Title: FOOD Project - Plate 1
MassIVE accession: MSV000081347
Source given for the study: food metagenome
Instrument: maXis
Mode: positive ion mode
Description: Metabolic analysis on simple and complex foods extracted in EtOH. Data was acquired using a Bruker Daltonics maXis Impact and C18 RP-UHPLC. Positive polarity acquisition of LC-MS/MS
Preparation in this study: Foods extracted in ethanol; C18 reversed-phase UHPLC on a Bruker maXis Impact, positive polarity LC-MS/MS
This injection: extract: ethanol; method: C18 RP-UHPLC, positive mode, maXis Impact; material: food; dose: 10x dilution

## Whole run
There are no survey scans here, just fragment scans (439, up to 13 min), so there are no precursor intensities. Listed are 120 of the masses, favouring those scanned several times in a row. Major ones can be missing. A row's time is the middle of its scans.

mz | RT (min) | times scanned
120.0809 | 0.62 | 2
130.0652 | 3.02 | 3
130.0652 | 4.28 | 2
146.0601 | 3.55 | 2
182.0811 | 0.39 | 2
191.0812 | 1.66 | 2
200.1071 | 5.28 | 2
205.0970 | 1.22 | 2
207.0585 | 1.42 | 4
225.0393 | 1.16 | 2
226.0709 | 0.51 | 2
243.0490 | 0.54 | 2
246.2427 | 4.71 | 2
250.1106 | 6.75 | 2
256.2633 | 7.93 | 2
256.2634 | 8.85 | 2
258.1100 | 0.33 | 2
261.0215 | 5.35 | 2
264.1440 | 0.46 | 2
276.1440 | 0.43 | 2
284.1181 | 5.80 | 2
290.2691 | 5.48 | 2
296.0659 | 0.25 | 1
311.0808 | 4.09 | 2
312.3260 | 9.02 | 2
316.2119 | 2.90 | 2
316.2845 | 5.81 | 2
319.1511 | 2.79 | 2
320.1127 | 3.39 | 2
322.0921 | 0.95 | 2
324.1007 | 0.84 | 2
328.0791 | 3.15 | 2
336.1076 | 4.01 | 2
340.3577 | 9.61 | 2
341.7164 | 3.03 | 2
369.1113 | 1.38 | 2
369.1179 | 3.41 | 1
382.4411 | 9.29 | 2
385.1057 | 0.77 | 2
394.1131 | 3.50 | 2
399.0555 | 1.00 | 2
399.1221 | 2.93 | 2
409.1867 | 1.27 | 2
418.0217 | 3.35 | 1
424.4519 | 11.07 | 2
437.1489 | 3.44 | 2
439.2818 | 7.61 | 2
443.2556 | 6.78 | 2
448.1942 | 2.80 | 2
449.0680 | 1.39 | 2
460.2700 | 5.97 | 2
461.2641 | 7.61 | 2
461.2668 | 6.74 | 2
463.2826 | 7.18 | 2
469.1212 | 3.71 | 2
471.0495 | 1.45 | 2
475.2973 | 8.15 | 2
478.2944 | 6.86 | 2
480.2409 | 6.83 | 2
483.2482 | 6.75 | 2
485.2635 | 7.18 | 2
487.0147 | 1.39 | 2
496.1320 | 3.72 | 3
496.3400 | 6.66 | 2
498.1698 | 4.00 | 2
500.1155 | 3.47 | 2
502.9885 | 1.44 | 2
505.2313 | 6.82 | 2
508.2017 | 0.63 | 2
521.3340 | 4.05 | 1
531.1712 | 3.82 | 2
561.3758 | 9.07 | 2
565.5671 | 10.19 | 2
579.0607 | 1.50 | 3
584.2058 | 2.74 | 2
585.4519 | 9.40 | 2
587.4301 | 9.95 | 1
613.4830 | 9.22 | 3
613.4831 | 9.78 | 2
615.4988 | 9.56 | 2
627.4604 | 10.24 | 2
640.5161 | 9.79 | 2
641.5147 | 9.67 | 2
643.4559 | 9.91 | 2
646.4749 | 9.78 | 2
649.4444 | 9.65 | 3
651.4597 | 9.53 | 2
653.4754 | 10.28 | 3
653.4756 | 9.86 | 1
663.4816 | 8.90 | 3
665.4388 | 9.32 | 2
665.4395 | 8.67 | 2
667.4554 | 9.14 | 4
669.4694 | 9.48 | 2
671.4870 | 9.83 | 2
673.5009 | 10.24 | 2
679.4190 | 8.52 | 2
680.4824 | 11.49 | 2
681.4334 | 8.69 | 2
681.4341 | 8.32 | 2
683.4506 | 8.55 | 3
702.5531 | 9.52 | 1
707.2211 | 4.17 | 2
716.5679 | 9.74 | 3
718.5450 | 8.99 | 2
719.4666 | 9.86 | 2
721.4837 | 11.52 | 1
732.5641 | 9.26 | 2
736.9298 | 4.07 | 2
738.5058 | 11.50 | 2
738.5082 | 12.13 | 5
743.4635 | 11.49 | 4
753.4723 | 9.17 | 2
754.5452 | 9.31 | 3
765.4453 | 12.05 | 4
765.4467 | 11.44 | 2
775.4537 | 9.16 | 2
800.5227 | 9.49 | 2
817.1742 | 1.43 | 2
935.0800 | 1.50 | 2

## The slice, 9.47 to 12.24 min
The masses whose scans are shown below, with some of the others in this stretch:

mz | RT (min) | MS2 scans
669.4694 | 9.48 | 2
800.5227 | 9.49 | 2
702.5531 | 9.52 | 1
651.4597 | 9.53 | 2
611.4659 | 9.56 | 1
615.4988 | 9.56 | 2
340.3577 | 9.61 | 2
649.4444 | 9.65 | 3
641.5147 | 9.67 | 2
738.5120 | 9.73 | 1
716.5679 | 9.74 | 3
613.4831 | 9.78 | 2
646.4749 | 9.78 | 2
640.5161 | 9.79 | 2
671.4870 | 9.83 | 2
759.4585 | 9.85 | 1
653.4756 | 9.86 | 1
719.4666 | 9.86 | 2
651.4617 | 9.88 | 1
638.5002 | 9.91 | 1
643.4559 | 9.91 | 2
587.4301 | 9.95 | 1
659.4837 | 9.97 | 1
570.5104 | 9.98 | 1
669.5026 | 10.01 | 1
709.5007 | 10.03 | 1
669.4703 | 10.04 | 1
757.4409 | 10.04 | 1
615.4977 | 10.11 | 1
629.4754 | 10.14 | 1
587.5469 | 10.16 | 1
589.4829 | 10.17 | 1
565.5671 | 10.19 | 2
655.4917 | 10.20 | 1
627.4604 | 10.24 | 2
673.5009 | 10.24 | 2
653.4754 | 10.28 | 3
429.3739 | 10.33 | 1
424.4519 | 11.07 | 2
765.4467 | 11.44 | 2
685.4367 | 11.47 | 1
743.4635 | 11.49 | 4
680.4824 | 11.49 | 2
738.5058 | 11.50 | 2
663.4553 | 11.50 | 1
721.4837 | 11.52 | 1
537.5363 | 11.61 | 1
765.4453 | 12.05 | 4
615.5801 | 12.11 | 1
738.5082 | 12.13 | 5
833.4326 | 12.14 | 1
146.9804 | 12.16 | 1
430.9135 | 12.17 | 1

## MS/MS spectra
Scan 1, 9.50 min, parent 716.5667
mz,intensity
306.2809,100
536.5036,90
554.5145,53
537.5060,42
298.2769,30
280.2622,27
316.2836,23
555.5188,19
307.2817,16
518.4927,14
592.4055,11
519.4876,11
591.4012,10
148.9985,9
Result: Ion formula probably C40H78NO9+. The call may need more than this one scan.

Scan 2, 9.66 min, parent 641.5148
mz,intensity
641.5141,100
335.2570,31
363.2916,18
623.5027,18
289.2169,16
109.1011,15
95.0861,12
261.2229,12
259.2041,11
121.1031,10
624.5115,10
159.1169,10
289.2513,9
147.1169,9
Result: C41H69O5+; most likely C41H68O5 as [M+H]+. No structure assigned.

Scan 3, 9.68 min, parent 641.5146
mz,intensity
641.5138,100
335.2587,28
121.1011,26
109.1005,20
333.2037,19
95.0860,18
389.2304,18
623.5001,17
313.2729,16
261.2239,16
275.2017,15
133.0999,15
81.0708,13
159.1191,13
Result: Ion formula probably C41H69O5+.
Annotated peaks:
- 81.0708: C6H9+
- 95.0860: C7H11+
- 109.1005: C8H13+
- 121.1011: C9H13+
- 275.2017: C18H27O2+
- 313.2729: C19H37O3+
- 335.2587: C21H35O3+
- 641.5138: C41H69O5+ (precursor)

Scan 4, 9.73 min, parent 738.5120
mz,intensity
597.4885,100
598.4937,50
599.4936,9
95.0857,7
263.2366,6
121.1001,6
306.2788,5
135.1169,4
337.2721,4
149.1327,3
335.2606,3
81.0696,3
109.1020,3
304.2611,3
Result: Ranked ion formulas (unconfirmed): C41H72NO10+, score 0.13. Fragments with one fitting formula: 95.0857 C7H11+.

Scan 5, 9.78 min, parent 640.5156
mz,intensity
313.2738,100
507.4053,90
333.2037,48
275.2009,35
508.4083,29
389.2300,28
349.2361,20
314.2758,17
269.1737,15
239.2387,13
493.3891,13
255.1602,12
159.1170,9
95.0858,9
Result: Ion formula probably C37H70NO7+.
Annotated peaks:
- 95.0858: C7H11+
- 159.1170: C12H15+
- 255.1602: C14H23O4+
- 269.1737: C15H25O4+
- 275.2009: C18H27O2+
- 313.2738: C19H37O3+
- 349.2361: C21H33O4+
- 493.3891: C30H53O5+
- 507.4053: C31H55O5+

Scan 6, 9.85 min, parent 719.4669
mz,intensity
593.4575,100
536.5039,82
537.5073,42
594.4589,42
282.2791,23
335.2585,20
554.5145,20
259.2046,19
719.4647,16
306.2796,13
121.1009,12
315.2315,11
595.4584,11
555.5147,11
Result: Tentatively CCC=CCC=CCC=CCC=CCCCCC(=O)OC(COC(=O)CCCCCCCC=CCC=CCC=CCC)COP(=O)(O)OCC or a related isomer (C41H67O8P, [M+H]+).
Annotated peaks:
- 121.1009: C9H13+
- 259.2046: C18H27O+
- 315.2315: C21H31O2+
- 335.2585: C21H35O3+
- 555.5147: C38H67O2+
- 593.4575: C39H61O4+
- 719.4647: C41H68O8P+ (precursor)

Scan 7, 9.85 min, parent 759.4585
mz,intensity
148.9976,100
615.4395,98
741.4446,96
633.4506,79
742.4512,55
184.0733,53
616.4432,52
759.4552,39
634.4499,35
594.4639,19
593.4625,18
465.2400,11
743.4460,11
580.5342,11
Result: No confident match or formula.

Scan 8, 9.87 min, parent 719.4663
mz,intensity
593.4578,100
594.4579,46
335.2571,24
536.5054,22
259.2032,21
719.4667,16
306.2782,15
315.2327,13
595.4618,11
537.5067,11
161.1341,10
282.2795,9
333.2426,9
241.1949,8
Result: Tentatively CCC=CCC=CCC=CCC=CCCCCC(=O)OC(COC(=O)CCCCCCCC=CCC=CCC=CCC)COP(=O)(O)OCC or a related isomer (C41H67O8P, [M+H]+).
Annotated peaks:
- 241.1949: C18H25+
- 315.2327: C21H31O2+
- 333.2426: C21H33O3+
- 335.2571: C21H35O3+
- 593.4578: C39H61O4+
- 719.4667: C41H68O8P+ (precursor)

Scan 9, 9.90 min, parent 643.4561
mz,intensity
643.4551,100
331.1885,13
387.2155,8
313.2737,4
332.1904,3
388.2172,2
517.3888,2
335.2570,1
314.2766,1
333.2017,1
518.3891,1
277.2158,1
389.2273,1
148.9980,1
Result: Ion formula probably C37H64NaO7+.
Annotated peaks:
- 277.2158: C18H29O2+
- 313.2737: C19H37O3+
- 331.1885: C18H28NaO4+
- 387.2155: C21H32NaO5+
- 643.4551: C37H64NaO7+ (precursor)

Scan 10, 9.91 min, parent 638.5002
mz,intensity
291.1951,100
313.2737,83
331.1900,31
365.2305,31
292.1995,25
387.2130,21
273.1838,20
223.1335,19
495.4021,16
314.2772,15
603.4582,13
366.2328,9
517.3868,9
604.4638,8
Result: Ion formula probably C37H68NO7+.
Annotated peaks:
- 223.1335: C13H19O3+
- 273.1838: C18H25O2+
- 291.1951: C18H27O3+
- 313.2737: C19H37O3+
- 331.1900: C20H27O4+

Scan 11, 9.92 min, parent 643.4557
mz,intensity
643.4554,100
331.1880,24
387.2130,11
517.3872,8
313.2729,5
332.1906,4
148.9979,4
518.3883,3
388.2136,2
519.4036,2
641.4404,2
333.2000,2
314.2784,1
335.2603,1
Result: Ion formula probably C37H64NaO7+.
Annotated peaks:
- 313.2729: C19H37O3+
- 331.1880: C18H28NaO4+
- 387.2130: C21H32NaO5+
- 643.4554: C37H64NaO7+ (precursor)

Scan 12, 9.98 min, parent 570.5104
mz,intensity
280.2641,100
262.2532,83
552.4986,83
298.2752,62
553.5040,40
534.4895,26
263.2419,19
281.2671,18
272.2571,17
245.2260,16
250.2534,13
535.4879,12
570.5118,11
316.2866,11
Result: C34H68NO5+; most likely C34H67NO5 as [M+H]+. No structure assigned.
Annotated peaks:
- 245.2260: C18H29+
- 250.2534: C17H32N+
- 262.2532: C18H32N+
- 280.2641: C18H34NO+
- 298.2752: C18H36NO2+
- 534.4895: C34H64NO3+ (loss of 2 H2O)
- 552.4986: C34H66NO4+ (loss of H2O)
- 570.5118: C34H68NO5+ (precursor)

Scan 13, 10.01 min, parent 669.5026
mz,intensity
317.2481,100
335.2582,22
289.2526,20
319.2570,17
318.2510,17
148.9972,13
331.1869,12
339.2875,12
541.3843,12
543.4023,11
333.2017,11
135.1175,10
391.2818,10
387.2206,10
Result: Ranked ion formulas (unconfirmed): C35H70N2NaO8+, score 0.17. Fragments with one fitting formula: 135.1175 C10H15+.

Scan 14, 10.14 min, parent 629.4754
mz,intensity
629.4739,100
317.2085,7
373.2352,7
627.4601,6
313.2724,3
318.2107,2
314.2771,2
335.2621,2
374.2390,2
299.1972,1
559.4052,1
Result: Ion formula probably C37H66NaO6+.
Annotated peaks:
- 299.1972: C18H28NaO2+
- 313.2724: C19H37O3+
- 317.2085: C18H30NaO3+
- 373.2352: C21H34NaO4+
- 629.4739: C37H66NaO6+ (precursor)

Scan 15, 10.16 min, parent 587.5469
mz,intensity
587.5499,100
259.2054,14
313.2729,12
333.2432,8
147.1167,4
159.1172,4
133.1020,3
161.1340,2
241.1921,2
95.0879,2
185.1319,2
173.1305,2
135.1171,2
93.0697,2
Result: Tentatively N-[2-(hexadecanoylamino)ethyl]octadecanamide, CCCCCCCCCCCCCCCCCC(=O)NCCNC(=O)CCCCCCCCCCCCCCC or a related isomer (C36H72N2O2, [M+Na]+). Another ion of the same compound would help confirm this.
Annotated peaks:
- 93.0697: C7H9+
- 133.1020: C10H13+
- 135.1171: C10H15+
- 147.1167: C11H15+
- 159.1172: C12H15+
- 185.1319: C14H17+
- 259.2054: C18H27O+
- 587.5499: C36H72N2NaO2+ (precursor)

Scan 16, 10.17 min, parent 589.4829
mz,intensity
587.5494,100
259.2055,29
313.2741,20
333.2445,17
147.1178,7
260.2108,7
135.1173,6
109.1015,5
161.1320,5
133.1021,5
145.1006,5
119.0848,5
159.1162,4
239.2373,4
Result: Ion formula probably C37H65O5+.

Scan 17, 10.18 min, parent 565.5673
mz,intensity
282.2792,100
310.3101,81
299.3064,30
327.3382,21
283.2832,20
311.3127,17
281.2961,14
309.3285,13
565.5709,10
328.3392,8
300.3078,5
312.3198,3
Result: Appears at about the same time as scan 15, and the two masses fit one molecule, C36H72N2O2, as [M+Na]+ there and [M+H]+ here. [M+H]+ of C36H72N2O2; probably N-[2-(hexadecanoylamino)ethyl]octadecanamide, CCCCCCCCCCCCCCCCCC(=O)NCCNC(=O)CCCCCCCCCCCCCCC or a near isomer. Likely class: Fatty Acyls.
Annotated peaks:
- 281.2961: C18H37N2+
- 282.2792: C18H36NO+
- 299.3064: C18H39N2O+
- 310.3101: C20H40NO+
- 327.3382: C20H43N2O+
- 565.5709: C36H73N2O2+ (precursor)

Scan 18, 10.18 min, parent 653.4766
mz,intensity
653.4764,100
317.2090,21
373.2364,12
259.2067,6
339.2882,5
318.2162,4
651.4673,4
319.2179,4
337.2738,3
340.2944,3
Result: Ion formula probably C39H66NaO6+.
Annotated peaks:
- 259.2067: C18H27O+
- 317.2090: C18H30NaO3+
- 337.2738: C21H37O3+
- 653.4764: C39H66NaO6+ (precursor)

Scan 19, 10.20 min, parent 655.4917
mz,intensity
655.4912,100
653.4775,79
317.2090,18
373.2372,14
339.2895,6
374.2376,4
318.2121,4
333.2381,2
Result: Ion formula probably C39H68NaO6+. A better scan would help confirm this.

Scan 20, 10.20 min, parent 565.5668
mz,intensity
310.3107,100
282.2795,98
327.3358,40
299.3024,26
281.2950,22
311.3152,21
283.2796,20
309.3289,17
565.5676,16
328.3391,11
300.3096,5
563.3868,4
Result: Comes out with scan 15, and the two masses fit one molecule, C36H72N2O2, as [M+Na]+ there and [M+H]+ here. [M+H]+ of C36H72N2O2; probably N-[2-(hexadecanoylamino)ethyl]octadecanamide, CCCCCCCCCCCCCCCCCC(=O)NCCNC(=O)CCCCCCCCCCCCCCC or a near isomer. Likely class: Fatty Acyls.
Annotated peaks:
- 281.2950: C18H37N2+
- 282.2795: C18H36NO+
- 310.3107: C20H40NO+
- 327.3358: C20H43N2O+
- 565.5676: C36H73N2O2+ (precursor)

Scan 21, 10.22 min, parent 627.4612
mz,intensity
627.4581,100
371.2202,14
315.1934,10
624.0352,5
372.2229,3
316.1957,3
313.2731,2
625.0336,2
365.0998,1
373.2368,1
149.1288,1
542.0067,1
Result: Ion formula probably C37H64NaO6+.
Annotated peaks:
- 313.2731: C19H37O3+
- 315.1934: C18H28NaO3+
- 371.2202: C21H32NaO4+
- 373.2368: C23H33O4+
- 627.4581: C37H64NaO6+ (precursor)

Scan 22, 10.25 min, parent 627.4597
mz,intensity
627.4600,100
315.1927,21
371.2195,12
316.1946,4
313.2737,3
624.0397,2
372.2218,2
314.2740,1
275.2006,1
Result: Ion formula probably C37H64NaO6+.
Annotated peaks:
- 313.2737: C19H37O3+
- 315.1927: C18H28NaO3+
- 371.2195: C21H32NaO4+
- 627.4600: C37H64NaO6+ (precursor)

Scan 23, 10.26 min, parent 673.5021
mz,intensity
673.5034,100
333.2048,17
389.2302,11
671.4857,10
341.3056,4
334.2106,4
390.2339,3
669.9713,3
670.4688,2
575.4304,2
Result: Ion formula probably C39H70NaO7+.
Annotated peaks:
- 341.3056: C21H41O3+
- 389.2302: C21H34NaO5+
- 673.5034: C39H70NaO7+ (precursor)

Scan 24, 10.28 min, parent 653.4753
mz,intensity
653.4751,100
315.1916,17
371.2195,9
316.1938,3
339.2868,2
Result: Ion formula probably C39H66NaO6+.

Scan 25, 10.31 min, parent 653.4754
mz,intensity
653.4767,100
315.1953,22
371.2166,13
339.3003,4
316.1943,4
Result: Ion formula probably C39H66NaO6+.
Annotated peaks:
- 315.1953: C20H27O3+
- 653.4767: C39H66NaO6+ (precursor)

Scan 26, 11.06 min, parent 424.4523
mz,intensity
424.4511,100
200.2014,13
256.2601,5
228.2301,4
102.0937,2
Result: C28H58NO+; most likely C28H57NO as [M+H]+. No structure assigned. A better scan would help confirm this.
Possible structures for C28H57NO [M+H]+ (probability):
- N-hexadecyldodecanamide, CCCCCCCCCCCCCCCCNC(=O)CCCCCCCCCCC 0.31
- N-dodecylhexadecanamide, CCCCCCCCCCCCCCCC(=O)NCCCCCCCCCCCC 0.20
- none of these 0.49
Annotated peaks:
- 200.2014: C12H26NO+
- 424.4511: C28H58NO+ (precursor)

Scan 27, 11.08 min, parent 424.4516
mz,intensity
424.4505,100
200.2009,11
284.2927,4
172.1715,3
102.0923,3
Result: Tentatively N-hexadecyldodecanamide, CCCCCCCCCCCCCCCCNC(=O)CCCCCCCCCCC or a related isomer (C28H57NO, [M+H]+).
Possible structures for C28H57NO [M+H]+ (probability):
- N-hexadecyldodecanamide, CCCCCCCCCCCCCCCCNC(=O)CCCCCCCCCCC 0.38
- N-octadecyldecanamide, CCCCCCCCCCCCCCCCCCNC(=O)CCCCCCCCC 0.20
- N-decyloctadecanamide, CCCCCCCCCCCCCCCCCC(=O)NCCCCCCCCCC 0.13
- N-decyl-16-methylheptadecanamide, CCCCCCCCCCNC(=O)CCCCCCCCCCCCCCC(C)C 0.06
- N-dodecylhexadecanamide, CCCCCCCCCCCCCCCC(=O)NCCCCCCCCCCCC 0.04
- none of these 0.19
Annotated peaks:
- 102.0923: C5H12NO+
- 200.2009: C12H26NO+
- 424.4505: C28H58NO+ (precursor)

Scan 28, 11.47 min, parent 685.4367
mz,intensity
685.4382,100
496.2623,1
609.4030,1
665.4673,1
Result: Ion formula probably C42H63NaO4P+. Another ion of the same compound would help confirm this.

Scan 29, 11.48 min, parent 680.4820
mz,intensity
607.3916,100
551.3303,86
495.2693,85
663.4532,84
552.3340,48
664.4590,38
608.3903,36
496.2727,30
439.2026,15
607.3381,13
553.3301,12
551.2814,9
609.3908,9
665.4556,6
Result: Likely Tris(2,4-di-tert-butylphenyl)phosphate, CC(C)(C)c1ccc(OP(=O)(Oc2ccc(C(C)(C)C)cc2C(C)(C)C)Oc2ccc(C(C)(C)C)cc2C(C)(C)C)c(C(C)(C)C)c1 (C42H63O4P, [M+NH4]+). Likely class: Organic phosphoric acids and derivatives.
Possible structures for C42H63O4P [M+NH4]+ (probability):
- Tris(2,4-di-tert-butylphenyl)phosphate, CC(C)(C)c1ccc(OP(=O)(Oc2ccc(C(C)(C)C)cc2C(C)(C)C)Oc2ccc(C(C)(C)C)cc2C(C)(C)C)c(C(C)(C)C)c1 0.80
- none of these 0.20
Annotated peaks:
- 439.2026: C26H32O4P+
- 551.3303: C34H48O4P+
- 552.3340: C34H49O4P+•
- 553.3301: C33H48NO4P+•
- 607.3916: C38H56O4P+ (loss of C4H11N)
- 663.4532: C42H64O4P+ (loss of NH3)

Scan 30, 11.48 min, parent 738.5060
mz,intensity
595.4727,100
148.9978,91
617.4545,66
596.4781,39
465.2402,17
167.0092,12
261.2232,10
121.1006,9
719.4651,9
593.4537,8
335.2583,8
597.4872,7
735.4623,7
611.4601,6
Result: Ion formula probably C41H73NO8P+.
Annotated peaks:
- 121.1006: C9H13+
- 335.2583: C21H35O3+
- 465.2402: C25H38O6P+
- 593.4537: C32H66O7P+
- 595.4727: C39H63O4+
- 597.4872: C39H65O4+
- 611.4601: C39H64O3P+
- 617.4545: C34H66O7P+

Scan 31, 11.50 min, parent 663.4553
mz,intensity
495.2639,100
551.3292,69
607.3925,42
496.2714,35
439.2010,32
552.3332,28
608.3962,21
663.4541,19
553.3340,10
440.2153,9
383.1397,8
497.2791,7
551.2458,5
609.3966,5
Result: Elutes with scan 29, and the two masses fit one molecule, C42H63O4P, as [M+NH4]+ there and [M+H]+ here. Level 2: Tris(2,4-di-tert-butylphenyl)phosphate | C42H63O4P | [M+H]+ | CC(C)(C)c1ccc(OP(=O)(Oc2ccc(C(C)(C)C)cc2C(C)(C)C)Oc2ccc(C(C)(C)C)cc2C(C)(C)C)c(C(C)(C)C)c1 Isomers are not excluded.
Annotated peaks:
- 383.1397: C22H24O4P+
- 495.2639: C30H40O4P+
- 551.3292: C34H48O4P+
- 607.3925: C38H56O4P+ (loss of C4H8)
- 663.4541: C42H64O4P+ (precursor)

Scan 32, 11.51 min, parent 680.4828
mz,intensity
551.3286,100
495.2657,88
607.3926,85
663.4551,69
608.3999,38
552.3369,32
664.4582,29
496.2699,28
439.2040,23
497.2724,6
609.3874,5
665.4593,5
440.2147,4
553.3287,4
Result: Likely Tris(2,4-di-tert-butylphenyl)phosphate, CC(C)(C)c1ccc(OP(=O)(Oc2ccc(C(C)(C)C)cc2C(C)(C)C)Oc2ccc(C(C)(C)C)cc2C(C)(C)C)c(C(C)(C)C)c1 (C42H63O4P, [M+NH4]+). Likely class: Organic phosphoric acids and derivatives.
Possible structures for C42H63O4P [M+NH4]+ (probability):
- Tris(2,4-di-tert-butylphenyl)phosphate, CC(C)(C)c1ccc(OP(=O)(Oc2ccc(C(C)(C)C)cc2C(C)(C)C)Oc2ccc(C(C)(C)C)cc2C(C)(C)C)c(C(C)(C)C)c1 0.80
- none of these 0.20
Annotated peaks:
- 439.2040: C26H32O4P+
- 495.2657: C30H40O4P+
- 551.3286: C34H48O4P+
- 552.3369: C34H49O4P+•
- 607.3926: C38H56O4P+ (loss of C4H11N)
- 608.3999: C38H57O4P+•
- 663.4551: C42H64O4P+ (loss of NH3)

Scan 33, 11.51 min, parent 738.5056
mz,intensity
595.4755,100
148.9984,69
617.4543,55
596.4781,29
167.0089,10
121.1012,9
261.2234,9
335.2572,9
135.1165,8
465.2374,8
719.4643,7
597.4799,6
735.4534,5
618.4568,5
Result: Fragments with one fitting formula: 135.1165 C10H15+, 121.1012 C9H13+.

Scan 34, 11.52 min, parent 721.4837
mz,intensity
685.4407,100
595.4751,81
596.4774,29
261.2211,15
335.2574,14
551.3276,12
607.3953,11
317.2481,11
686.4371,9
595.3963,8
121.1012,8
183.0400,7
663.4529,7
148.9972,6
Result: Ion formula probably C41H70O8P+. Another ion of the same compound would help confirm this.

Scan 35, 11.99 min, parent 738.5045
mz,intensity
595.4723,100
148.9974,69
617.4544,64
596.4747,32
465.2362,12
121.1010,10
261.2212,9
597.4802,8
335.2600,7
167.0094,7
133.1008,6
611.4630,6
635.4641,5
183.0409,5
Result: Ion formula probably C41H73NO8P+.
Annotated peaks:
- 121.1010: C9H13+
- 133.1008: C10H13+
- 183.0409: C5H12O5P+
- 261.2212: C18H29O+
- 611.4630: C32H68O8P+
- 617.4544: C34H66O7P+
- 635.4641: C34H68O8P+

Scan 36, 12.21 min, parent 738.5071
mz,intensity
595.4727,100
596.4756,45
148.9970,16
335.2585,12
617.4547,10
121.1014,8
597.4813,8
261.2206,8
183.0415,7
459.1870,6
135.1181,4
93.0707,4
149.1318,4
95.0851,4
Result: Ion formula probably C41H73NO8P+.
Annotated peaks:
- 121.1014: C9H13+
- 183.0415: C5H12O5P+
- 261.2206: C18H29O+
- 335.2585: C21H35O3+
- 595.4727: C39H63O4+
- 617.4547: C34H66O7P+

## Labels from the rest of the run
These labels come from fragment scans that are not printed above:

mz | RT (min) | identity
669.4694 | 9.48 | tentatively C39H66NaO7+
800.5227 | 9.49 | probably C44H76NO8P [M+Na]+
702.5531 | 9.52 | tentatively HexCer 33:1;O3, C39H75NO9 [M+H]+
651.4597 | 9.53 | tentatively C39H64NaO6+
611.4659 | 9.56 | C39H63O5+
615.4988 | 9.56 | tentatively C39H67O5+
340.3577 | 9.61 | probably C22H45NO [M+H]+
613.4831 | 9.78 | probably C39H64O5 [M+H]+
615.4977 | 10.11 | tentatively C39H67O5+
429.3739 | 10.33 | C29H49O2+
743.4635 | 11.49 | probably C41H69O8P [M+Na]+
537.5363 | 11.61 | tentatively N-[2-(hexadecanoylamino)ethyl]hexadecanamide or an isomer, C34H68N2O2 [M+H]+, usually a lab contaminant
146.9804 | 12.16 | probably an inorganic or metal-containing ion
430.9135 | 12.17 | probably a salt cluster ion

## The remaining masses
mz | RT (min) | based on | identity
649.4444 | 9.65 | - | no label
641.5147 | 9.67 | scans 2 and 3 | probably C41H68O5 [M+H]+
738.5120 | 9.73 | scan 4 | no label
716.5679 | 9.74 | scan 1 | tentatively C40H78NO9+
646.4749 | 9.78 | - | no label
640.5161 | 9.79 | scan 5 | tentatively C37H70NO7+
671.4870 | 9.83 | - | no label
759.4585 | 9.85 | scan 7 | no label
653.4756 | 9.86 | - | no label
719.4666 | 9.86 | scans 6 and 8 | tentatively CCC=CCC=CCC=CCC=CCCCCC(=O)OC(COC(=O)CCCCCCCC=CCC=CCC=CCC)COP(=O)(O)OCC or an isomer, C41H67O8P [M+H]+
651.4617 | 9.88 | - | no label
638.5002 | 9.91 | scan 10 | tentatively C37H68NO7+
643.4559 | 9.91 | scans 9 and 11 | tentatively C37H64NaO7+
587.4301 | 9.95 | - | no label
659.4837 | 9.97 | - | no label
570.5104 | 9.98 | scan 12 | probably C34H67NO5 [M+H]+
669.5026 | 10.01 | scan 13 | no label
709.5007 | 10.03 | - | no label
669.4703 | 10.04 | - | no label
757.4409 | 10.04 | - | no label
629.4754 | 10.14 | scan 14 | tentatively C37H66NaO6+
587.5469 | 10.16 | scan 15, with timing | probably [M+Na]+ of the molecule that gives 565.5671 (likely N-[2-(hexadecanoylamino)ethyl]octadecanamide or an isomer), usually a lab contaminant
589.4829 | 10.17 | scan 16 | tentatively C37H65O5+
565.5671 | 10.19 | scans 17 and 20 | likely N-[2-(hexadecanoylamino)ethyl]octadecanamide or an isomer, C36H72N2O2 [M+H]+, usually a lab contaminant
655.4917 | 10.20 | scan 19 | tentatively C39H68NaO6+
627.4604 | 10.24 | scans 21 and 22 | tentatively C37H64NaO6+
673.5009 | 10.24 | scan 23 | tentatively C39H70NaO7+
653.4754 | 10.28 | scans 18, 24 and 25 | tentatively C39H66NaO6+
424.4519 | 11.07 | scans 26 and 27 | tentatively N-hexadecyldodecanamide or an isomer, C28H57NO [M+H]+
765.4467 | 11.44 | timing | probably [M+2Na-H]+ of the molecule that gives 743.4635 (C41H69O8P)
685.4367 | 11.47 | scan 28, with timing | probably [M+Na]+ of the molecule that gives 663.4553 (putatively Tris(2,4-di-tert-butylphenyl)phosphate), usually a lab contaminant
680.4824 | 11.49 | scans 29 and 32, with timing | probably [M+NH4]+ of the molecule that gives 663.4553 (putatively Tris(2,4-di-tert-butylphenyl)phosphate), usually a lab contaminant
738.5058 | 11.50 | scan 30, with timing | probably [M+NH4]+ of the molecule that gives 743.4635 (C41H69O8P)
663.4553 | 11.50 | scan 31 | putatively Tris(2,4-di-tert-butylphenyl)phosphate, C42H63O4P [M+H]+, usually a lab contaminant
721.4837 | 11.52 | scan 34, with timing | probably [M+H]+ of the molecule that gives 743.4635 (C41H69O8P)
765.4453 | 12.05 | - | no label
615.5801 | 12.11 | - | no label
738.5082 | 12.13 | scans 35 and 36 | tentatively C41H73NO8P+
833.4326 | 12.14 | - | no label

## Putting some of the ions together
- At 10.19 min, 2 masses probably come from one molecule, likely N-[2-(hexadecanoylamino)ethyl]octadecanamide or an isomer (C36H72N2O2), usually a lab contaminant: 565.5671 [M+H]+ and 587.5469 [M+Na]+.
- At 11.49 min, 4 masses probably come from one molecule, C41H69O8P: 743.4635 [M+Na]+, 721.4837 [M+H]+, 738.5058 [M+NH4]+ and 765.4467 [M+2Na-H]+.
- At 11.50 min, 3 masses probably come from one molecule, putatively Tris(2,4-di-tert-butylphenyl)phosphate (C42H63O4P), usually a lab contaminant: 663.4553 [M+H]+, 685.4367 [M+Na]+ and 680.4824 [M+NH4]+.